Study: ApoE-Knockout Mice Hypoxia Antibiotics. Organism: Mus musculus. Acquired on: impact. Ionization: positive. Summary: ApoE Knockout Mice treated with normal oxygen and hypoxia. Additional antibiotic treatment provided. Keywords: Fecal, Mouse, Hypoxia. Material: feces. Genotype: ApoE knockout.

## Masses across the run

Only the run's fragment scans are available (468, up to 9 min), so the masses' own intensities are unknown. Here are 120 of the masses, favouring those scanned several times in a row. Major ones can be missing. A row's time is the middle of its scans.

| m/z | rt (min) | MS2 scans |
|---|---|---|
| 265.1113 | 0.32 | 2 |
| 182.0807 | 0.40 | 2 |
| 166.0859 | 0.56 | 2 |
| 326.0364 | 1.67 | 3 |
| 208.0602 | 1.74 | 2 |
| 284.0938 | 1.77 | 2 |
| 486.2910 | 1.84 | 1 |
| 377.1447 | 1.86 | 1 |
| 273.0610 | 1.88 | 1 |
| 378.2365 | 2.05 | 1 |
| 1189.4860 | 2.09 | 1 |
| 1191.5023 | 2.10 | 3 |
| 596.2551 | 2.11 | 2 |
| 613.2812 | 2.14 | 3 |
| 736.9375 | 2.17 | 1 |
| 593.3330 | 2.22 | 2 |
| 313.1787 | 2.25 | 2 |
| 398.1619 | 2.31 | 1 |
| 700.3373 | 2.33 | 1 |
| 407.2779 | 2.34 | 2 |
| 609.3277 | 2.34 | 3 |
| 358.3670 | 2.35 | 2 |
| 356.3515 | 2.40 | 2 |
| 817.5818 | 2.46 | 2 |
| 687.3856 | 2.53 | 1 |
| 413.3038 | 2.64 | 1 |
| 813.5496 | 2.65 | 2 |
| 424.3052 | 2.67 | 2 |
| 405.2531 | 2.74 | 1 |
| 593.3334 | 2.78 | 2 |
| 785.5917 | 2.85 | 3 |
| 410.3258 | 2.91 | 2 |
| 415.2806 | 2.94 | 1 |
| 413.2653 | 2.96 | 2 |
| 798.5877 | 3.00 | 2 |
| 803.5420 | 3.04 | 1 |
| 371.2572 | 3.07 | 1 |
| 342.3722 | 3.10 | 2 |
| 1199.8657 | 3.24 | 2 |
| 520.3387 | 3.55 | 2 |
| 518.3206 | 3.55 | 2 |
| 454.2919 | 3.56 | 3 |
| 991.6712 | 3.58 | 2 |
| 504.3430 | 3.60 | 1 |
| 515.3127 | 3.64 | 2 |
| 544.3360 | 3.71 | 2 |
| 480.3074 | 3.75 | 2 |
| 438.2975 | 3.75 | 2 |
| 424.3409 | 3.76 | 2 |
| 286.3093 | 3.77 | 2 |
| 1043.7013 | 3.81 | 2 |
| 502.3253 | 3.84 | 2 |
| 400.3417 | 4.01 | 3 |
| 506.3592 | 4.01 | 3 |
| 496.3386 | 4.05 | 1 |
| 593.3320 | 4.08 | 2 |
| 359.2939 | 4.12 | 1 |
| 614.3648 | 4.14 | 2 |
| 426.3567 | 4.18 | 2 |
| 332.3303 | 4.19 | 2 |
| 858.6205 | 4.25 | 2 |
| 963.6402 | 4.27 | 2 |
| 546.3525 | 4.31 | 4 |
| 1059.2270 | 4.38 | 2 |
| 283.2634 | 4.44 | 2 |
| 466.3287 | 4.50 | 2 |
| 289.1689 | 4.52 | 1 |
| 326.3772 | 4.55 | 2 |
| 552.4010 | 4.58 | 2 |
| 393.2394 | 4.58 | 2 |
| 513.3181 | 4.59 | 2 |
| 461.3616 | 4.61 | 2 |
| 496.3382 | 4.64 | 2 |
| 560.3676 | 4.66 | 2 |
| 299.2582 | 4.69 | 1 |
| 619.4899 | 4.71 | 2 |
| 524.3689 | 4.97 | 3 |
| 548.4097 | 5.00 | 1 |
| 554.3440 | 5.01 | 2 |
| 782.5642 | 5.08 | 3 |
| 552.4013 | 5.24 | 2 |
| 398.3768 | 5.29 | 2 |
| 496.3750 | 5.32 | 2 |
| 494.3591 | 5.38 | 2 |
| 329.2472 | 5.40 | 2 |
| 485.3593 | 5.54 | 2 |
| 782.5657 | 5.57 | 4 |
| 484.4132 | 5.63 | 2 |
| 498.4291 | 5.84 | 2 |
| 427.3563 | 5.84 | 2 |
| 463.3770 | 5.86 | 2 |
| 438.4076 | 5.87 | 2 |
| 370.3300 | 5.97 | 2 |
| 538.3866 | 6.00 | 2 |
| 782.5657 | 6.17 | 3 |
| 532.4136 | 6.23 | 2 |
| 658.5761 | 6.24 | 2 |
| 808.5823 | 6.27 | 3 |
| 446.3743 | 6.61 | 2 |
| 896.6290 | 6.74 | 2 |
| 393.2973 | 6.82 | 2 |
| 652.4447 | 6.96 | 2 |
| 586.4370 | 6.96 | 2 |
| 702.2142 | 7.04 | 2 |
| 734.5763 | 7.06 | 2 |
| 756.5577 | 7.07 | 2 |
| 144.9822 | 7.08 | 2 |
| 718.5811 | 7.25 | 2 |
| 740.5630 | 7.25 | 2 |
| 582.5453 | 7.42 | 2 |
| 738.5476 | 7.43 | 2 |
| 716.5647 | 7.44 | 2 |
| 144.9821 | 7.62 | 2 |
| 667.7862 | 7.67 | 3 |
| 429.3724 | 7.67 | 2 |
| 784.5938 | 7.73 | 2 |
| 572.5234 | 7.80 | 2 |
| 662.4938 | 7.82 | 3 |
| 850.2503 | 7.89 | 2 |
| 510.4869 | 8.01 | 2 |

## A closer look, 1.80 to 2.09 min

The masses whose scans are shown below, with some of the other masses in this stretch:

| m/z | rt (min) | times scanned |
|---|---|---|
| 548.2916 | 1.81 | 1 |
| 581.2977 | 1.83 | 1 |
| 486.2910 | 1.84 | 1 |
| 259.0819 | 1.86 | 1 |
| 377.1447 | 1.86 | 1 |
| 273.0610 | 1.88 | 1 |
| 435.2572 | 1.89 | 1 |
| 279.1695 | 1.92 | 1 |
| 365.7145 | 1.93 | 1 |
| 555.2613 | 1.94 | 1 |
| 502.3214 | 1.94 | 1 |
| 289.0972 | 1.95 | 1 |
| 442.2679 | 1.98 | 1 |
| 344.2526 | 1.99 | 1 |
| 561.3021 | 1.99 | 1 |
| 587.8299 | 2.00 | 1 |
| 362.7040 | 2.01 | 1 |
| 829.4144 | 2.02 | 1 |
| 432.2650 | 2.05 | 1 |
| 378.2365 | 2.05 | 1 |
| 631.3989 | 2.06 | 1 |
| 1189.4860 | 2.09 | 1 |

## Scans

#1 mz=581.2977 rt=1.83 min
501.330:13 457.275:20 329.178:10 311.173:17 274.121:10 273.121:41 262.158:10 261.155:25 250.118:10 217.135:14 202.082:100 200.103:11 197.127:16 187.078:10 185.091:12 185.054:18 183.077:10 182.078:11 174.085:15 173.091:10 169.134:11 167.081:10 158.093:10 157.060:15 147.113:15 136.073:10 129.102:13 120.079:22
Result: Losses from the precursor: HPO3 to 501.330. Small ions: 173.091 C7H13N2O3+, 167.081 C8H11N2O2+, 157.060 C6H9N2O3+, 129.102 C6H13N2O+.

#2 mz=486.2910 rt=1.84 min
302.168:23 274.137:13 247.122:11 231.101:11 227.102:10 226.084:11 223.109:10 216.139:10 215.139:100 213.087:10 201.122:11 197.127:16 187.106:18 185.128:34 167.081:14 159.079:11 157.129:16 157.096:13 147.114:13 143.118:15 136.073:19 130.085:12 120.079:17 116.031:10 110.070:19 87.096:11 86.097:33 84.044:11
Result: C22H40N5O7+; most likely C22H39N5O7 as [M+H]+. No structure assigned. Estimated probability 0.80. Likely class: Polypeptides. This scan alone may not settle the call.
Fragment ions:
247.122 C17H15N2+
231.101 C14H15O3+
227.102 C10H15N2O4+
226.084 C12H10N4O+•
223.109 C14H13N3+•
215.139 C10H19N2O3+
201.122 C9H17N2O3+
197.127 C10H17N2O2+
187.106 C8H15N2O3+
185.128 C9H17N2O2+
167.081 C8H11N2O2+
159.079 C9H9N3+•
157.096 C7H13N2O2+
143.118 C7H15N2O+
130.085 C6H12NO2+
120.079 C8H10N+
86.097 C5H12N+
84.044 C4H6NO+

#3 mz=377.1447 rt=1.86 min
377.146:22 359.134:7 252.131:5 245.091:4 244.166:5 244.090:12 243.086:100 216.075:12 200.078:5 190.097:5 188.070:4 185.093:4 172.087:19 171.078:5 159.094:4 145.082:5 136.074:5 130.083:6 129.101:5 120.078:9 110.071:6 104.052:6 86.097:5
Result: Tentatively Riboflavin, Cc1cc2nc3c(=O)[nH]c(=O)nc-3n(CC(O)C(O)C(O)CO)c2cc1C (C17H20N4O6, [M+H]+). Estimated probability 0.61. Likely class: Pteridines and derivatives.
Fragment ions:
377.146 precursor
359.134 C17H19N4O5+ loss of H2O
216.075 C11H10N3O2+
190.097 C10H12N3O+
188.070 C11H10NO2+
172.087 C10H10N3+
136.074 C8H10NO+
110.071 C5H8N3+
86.097 C5H12N+
Chance of each structure for C17H20N4O6 [M+H]+:
Riboflavin, Cc1cc2nc3c(=O)[nH]c(=O)nc-3n(CC(O)C(O)C(O)CO)c2cc1C 0.61
Cc1cc2nc(-c3nnco3)c(=O)n(CC(O)C(O)C(O)CO)c2cc1C 0.11
Cc1cc2nc3[nH]c(=O)n(CC(O)C(O)C(O)CO)c(=O)c3nc2cc1C 0.07
Cc1cccc2c1nc1c(=O)n(C)c(=O)nc-1n2CC(O)C(O)C(O)CO 0.05
none of these 0.16

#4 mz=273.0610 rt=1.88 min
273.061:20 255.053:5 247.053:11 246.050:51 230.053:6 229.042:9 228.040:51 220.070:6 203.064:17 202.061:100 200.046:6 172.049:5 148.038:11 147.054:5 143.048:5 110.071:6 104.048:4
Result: Ion formula probably C12H9N4O4+. This scan alone may not settle the call.

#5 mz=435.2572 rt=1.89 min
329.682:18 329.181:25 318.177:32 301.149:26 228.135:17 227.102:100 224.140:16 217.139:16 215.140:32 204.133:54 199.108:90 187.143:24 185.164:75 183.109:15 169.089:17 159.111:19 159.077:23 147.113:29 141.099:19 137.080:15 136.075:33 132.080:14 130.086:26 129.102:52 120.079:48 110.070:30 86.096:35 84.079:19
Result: Ion formula probably C22H35N4O5+. This scan alone may not settle the call. Estimated probability 0.55.
Fragment ions:
329.181 C14H25N4O5+
301.149 C12H21N4O5+
227.102 C10H15N2O4+
224.140 C13H20O3+•
215.140 C13H17N3+•
204.133 C8H18N3O3+
199.108 C9H15N2O3+
187.143 C9H19N2O2+
185.164 C10H21N2O+
169.089 C12H11N+•
159.111 C7H15N2O2+
159.077 C9H9N3+•
136.075 C8H10NO+
132.080 C9H10N+
130.086 C6H12NO2+
129.102 C6H13N2O+
110.070 C5H8N3+
86.096 C5H12N+

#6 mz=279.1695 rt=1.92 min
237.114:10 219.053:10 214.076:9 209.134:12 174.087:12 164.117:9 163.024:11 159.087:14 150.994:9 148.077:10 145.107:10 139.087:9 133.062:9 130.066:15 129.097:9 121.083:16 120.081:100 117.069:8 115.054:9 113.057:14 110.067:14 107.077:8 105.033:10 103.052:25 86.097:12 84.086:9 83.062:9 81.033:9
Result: C15H23N2O3+; most likely C15H22N2O3 as [M+H]+. No structure assigned. Much of the strong signal is not assigned to this ion.

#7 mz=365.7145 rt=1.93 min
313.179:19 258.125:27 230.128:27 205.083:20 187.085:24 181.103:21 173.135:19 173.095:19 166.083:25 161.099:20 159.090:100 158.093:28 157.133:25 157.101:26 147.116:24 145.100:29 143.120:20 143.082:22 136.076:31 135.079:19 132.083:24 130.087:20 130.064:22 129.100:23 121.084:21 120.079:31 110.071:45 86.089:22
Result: Small ions: 159.090 C10H11N2+, 157.133 C8H17N2O+, 157.101 C12H13+, 147.116 C11H15+, 145.100 C11H13+, 136.076 C8H10NO+, 130.064 C9H8N+. Possible markers: 159.090 (tryptophan immonium), 136.076 (tyrosine immonium), 130.064 (indole methylene).

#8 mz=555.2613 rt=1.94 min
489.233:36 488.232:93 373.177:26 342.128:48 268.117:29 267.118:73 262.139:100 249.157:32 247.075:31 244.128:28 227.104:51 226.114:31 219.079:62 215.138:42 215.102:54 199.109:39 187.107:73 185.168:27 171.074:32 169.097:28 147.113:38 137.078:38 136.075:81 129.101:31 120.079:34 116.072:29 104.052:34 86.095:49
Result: Small ions: 169.097 C8H13N2O2+, 136.075 C8H10NO+. Possible markers: 136.075 (tyrosine immonium).

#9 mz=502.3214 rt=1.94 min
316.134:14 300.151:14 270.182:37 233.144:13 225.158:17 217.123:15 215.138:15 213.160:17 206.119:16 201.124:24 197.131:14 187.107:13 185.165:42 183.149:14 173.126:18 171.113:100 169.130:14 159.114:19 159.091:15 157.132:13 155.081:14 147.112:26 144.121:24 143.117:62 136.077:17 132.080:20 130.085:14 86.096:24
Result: Ion formula probably C23H44N5O7+. This scan alone may not settle the call. Estimated probability 0.71.
Fragment ions:
300.151 C8H22N5O7+
215.138 C10H19N2O3+
213.160 C11H21N2O2+
201.124 C12H15N3+•
197.131 C15H17+
187.107 C8H15N2O3+
183.149 C10H19N2O+
159.091 C10H11N2+
157.132 C8H17N2O+
155.081 C7H11N2O2+
147.112 C6H15N2O2+
143.117 C7H15N2O+
132.080 C9H10N+
130.085 C6H12NO2+
86.096 C5H12N+

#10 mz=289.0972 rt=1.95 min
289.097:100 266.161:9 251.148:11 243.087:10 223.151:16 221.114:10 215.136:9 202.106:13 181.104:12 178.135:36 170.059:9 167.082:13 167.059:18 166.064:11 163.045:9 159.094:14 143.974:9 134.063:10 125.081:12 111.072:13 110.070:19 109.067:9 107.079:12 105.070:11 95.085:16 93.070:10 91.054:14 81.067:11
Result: Ion formula probably C18H13N2O2+. This scan alone may not settle the call.

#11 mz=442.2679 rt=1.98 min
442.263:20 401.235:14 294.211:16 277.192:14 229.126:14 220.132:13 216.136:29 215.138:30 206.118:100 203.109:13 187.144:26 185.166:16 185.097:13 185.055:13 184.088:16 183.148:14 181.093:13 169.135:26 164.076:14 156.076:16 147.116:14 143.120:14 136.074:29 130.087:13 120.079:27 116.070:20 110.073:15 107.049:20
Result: Ion formula probably C25H36N3O4+. This scan alone may not settle the call.

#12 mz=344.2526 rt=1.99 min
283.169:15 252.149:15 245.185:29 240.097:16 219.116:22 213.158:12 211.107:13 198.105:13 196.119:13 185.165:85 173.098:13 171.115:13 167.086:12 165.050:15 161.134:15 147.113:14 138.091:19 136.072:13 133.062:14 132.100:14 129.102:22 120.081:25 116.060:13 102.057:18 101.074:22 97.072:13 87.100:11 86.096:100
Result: Ion formula probably C17H34N3O4+. This scan alone may not settle the call.

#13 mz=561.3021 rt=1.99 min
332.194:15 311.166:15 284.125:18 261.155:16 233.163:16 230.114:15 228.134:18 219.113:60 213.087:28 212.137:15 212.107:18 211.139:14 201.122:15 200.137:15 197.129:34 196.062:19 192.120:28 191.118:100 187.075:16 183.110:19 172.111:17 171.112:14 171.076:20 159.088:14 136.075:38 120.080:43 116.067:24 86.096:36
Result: Ion formula probably C27H41N6O7+. This spectrum alone may not be enough to confirm it. Estimated probability 0.60.
Fragment ions:
311.166 C9H23N6O6+
261.155 C10H21N4O4+
212.107 C14H14NO+
211.139 C6H19N4O4+
201.122 C9H17N2O3+
196.062 C10H6N5+
191.118 C11H15N2O+
187.075 C12H11O2+
183.110 C7H13N5O+•
172.111 C12H14N+
171.112 C8H15N2O2+
171.076 C7H11N2O3+
159.088 C5H11N4O2+
136.075 C8H10NO+
120.080 C8H10N+
86.096 C5H12N+
Chance of each structure for C27H40N6O7 [M+H]+:
CC(C)CC(NC(=O)CN)C(=O)NC(CCC(N)=O)C(=O)NC(Cc1ccccc1)C(=O)N1CCCC1C(=O)O (in silico) 0.08
CCC(C)C(NC(=O)CN)C(=O)NC(CCC(N)=O)C(=O)NC(Cc1ccccc1)C(=O)N1CCCC1C(=O)O (in silico) 0.03
none of these 0.89

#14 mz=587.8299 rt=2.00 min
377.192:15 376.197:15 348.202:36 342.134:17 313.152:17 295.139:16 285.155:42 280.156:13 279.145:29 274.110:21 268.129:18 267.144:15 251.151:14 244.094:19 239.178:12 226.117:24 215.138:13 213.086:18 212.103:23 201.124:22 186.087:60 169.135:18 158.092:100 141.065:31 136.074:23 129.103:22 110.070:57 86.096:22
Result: Small ions: 141.065 C6H9N2O2+, 110.070 C5H8N3+, 86.096 C5H12N+. Possible markers: 110.070 (histidine immonium), 86.096 (leucine or isoleucine immonium).

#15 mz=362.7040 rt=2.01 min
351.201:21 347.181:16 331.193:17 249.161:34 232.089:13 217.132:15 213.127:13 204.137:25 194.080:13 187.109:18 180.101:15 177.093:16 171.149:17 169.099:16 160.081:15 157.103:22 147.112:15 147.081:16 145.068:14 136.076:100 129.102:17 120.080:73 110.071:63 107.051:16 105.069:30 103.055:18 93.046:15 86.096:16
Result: Small ions: 147.112 C6H15N2O2+, 129.102 C6H13N2O+, 120.080 C8H10N+, 105.069 C8H9+, 86.096 C5H12N+. Possible markers: 120.080 (phenylalanine immonium), 86.096 (leucine or isoleucine immonium).

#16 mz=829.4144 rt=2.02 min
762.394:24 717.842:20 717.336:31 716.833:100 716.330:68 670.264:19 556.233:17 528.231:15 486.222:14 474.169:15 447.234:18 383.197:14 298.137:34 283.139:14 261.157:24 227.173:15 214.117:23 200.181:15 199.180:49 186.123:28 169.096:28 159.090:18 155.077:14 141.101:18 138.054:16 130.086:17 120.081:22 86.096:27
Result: Small ions: 159.090 C10H11N2+, 130.086 C6H12NO2+, 120.081 C8H10N+, 86.096 C5H12N+. Possible markers: 159.090 (tryptophan immonium), 120.081 (phenylalanine immonium), 86.096 (leucine or isoleucine immonium).

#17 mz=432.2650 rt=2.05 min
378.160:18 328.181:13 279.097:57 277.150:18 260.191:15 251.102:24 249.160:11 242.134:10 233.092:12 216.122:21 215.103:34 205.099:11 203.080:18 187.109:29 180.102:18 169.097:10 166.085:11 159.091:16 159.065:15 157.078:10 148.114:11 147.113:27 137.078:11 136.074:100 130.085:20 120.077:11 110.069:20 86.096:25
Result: Small ions: 159.091 C10H11N2+, 147.113 C6H15N2O2+, 86.096 C5H12N+. Possible markers: 159.091 (tryptophan immonium), 86.096 (leucine or isoleucine immonium).

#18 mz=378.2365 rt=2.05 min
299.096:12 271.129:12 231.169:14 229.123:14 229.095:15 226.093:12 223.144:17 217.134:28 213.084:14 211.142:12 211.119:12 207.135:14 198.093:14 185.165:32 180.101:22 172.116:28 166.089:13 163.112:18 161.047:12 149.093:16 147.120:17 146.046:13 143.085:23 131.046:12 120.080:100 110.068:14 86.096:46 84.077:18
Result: Composition C20H32N3O4+; not identified further. This scan alone may not settle the call.

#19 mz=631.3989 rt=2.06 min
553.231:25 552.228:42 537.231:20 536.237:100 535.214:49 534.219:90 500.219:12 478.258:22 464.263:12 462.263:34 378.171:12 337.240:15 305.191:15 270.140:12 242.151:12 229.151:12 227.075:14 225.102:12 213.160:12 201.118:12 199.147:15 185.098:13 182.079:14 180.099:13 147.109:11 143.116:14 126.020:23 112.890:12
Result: Ion formula probably C29H55N6O9+. This scan alone may not settle the call. Much of the strong signal is not assigned to this ion.

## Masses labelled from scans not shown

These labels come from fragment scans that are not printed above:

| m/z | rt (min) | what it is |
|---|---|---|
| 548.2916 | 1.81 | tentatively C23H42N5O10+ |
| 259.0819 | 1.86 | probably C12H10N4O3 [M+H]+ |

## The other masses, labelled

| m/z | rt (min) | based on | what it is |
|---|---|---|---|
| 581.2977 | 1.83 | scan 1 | unknown |
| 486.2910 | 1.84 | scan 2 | probably C22H39N5O7 [M+H]+ |
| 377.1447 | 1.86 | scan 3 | tentatively Riboflavin, C17H20N4O6 [M+H]+ |
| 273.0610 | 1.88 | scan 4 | tentatively C12H9N4O4+ |
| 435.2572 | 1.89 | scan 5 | tentatively C22H35N4O5+ |
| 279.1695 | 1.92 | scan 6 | probably C15H22N2O3 [M+H]+ (the spectrum may be mixed) |
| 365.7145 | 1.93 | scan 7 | unknown |
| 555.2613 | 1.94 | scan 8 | unknown |
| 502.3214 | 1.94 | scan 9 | tentatively C23H44N5O7+ |
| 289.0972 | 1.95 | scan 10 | tentatively C18H13N2O2+ |
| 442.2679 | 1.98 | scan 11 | tentatively C25H36N3O4+ |
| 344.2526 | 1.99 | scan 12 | tentatively C17H34N3O4+ |
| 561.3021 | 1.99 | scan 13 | tentatively C27H41N6O7+ |
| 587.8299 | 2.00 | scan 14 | unknown |
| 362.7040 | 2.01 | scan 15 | unknown |
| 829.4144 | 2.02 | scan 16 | unknown |
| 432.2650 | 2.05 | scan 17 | unknown |
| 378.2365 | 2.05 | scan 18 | probably C20H32N3O4+ |
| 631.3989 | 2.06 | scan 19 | tentatively C29H55N6O9+ (the spectrum may be mixed) |
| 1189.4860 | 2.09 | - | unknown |